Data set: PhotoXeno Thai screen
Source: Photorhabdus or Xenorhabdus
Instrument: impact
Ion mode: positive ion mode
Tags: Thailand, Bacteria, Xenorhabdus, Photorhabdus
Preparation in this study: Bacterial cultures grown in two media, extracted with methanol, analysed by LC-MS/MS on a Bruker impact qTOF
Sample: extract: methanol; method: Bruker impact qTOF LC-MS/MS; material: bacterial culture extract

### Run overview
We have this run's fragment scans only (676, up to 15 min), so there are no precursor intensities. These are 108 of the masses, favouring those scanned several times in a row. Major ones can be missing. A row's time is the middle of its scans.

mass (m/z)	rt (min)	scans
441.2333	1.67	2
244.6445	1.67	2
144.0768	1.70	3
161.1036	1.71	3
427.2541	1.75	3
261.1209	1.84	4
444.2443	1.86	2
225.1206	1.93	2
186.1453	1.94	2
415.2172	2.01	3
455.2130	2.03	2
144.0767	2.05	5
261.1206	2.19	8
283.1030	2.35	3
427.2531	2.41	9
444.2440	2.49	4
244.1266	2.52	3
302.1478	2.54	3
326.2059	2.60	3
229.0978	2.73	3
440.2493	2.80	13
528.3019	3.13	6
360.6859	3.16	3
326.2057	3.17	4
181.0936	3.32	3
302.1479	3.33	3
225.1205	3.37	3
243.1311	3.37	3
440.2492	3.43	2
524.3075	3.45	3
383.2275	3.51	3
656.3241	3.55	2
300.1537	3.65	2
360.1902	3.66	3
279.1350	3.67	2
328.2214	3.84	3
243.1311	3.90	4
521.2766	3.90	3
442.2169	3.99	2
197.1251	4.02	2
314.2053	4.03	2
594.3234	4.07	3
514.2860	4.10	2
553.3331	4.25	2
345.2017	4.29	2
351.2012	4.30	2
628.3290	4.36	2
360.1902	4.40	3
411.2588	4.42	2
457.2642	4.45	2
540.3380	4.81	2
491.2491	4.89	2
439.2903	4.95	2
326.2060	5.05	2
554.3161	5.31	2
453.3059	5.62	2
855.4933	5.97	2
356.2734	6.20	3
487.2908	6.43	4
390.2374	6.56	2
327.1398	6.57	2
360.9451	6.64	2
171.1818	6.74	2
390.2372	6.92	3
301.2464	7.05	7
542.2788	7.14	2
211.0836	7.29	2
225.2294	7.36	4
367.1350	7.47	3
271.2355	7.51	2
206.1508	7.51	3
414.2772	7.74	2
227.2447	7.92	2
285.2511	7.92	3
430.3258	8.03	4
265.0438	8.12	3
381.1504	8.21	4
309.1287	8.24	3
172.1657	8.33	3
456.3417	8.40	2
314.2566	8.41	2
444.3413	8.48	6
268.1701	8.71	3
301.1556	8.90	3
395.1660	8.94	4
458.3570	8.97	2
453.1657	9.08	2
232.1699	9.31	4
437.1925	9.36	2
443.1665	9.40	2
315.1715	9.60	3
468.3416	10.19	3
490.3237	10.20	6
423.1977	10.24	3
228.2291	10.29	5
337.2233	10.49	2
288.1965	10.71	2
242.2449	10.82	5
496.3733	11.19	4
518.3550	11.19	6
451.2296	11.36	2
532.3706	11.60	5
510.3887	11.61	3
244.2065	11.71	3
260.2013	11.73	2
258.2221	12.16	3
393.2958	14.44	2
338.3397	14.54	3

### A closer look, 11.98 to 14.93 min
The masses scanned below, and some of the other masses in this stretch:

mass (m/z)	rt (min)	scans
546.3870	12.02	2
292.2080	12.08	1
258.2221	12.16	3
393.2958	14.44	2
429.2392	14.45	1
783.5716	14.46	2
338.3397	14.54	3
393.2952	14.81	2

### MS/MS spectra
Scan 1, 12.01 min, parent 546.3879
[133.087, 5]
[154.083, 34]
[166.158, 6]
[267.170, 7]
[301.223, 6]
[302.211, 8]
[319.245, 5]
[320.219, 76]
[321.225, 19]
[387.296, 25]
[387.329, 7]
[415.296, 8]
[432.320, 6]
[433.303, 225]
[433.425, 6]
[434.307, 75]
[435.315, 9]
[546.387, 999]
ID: Tentative composition C29H53N3NaO5+. Confidence 0.70. Class: Carboxylic acids and derivatives.

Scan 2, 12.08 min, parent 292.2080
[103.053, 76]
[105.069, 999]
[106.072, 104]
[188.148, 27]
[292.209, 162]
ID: Tentative formulas, best first: C18H30NS+ 0.35; C14H30NO5+ 0.19.

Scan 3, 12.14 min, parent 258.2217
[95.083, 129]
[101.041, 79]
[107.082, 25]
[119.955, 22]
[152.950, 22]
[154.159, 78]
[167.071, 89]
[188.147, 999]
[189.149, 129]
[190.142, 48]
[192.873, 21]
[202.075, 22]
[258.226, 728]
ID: Tentative formulas, best first: C15H32NS+ 0.14. Small ions: 154.159 C10H20N+.

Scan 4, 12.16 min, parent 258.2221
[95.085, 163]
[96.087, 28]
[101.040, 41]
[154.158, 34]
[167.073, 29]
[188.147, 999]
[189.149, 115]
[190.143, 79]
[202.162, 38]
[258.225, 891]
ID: Tentative formulas, best first: C15H32NS+ 0.40.

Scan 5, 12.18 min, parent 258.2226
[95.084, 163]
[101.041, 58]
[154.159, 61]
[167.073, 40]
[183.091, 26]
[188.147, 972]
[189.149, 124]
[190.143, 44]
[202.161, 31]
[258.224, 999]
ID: Tentative formulas, best first: C15H32NS+ 0.62. If right, neutral C15H31NS, [M+H]+. Assuming C15H32NS+: fragments: 188.147 C10H22NS+, 154.159 C10H20N+, 101.041 C5H9S+, 95.084 C7H11+.

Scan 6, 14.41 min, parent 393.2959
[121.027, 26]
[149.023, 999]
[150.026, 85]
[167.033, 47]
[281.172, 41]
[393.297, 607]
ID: C22H42NaO4+; most likely C22H42O4 as [M+Na]+. No structure assigned.

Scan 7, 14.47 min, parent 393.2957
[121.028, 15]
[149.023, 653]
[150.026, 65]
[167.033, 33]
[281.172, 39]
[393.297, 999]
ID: C22H42NaO4+; most likely C22H42O4 as [M+Na]+. No structure assigned.

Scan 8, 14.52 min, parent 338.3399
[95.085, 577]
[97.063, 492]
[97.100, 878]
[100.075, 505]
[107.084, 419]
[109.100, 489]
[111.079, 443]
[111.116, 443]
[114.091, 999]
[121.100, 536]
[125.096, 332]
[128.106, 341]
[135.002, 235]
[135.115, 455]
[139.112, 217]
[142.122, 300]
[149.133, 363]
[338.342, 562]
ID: C22H44NO+; most likely C22H43NO as [M+H]+. No structure assigned. Confidence 0.96.
Peak assignments:
- 95.085: C7H11+
- 97.063: C6H9O+
- 97.100: C7H13+
- 100.075: C5H10NO+
- 107.084: C8H11+
- 109.100: C8H13+
- 111.079: C7H11O+
- 111.116: C8H15+
- 114.091: C6H12NO+
- 121.100: C9H13+
- 125.096: C8H13O+
- 128.106: C7H14NO+
- 135.115: C10H15+
- 139.112: C9H15O+ (C13H29N lost)
- 142.122: C8H16NO+ (C14H28 lost)
- 149.133: C11H17+
- 338.342: precursor

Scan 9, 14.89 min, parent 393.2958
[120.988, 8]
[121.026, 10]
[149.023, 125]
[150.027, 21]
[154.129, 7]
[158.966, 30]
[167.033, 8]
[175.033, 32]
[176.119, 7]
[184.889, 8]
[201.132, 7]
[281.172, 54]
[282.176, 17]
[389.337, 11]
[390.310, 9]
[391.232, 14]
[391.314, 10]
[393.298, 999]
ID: Tentative composition C22H42NaO4+.

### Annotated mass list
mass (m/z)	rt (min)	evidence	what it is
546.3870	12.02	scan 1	tentatively C29H53N3NaO5+
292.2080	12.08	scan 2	not assigned
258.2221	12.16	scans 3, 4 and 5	not assigned
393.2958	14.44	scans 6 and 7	probably C22H42O4 [M+Na]+
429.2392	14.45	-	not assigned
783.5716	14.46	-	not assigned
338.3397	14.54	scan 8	probably C22H43NO [M+H]+
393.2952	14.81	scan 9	tentatively C22H42NaO4+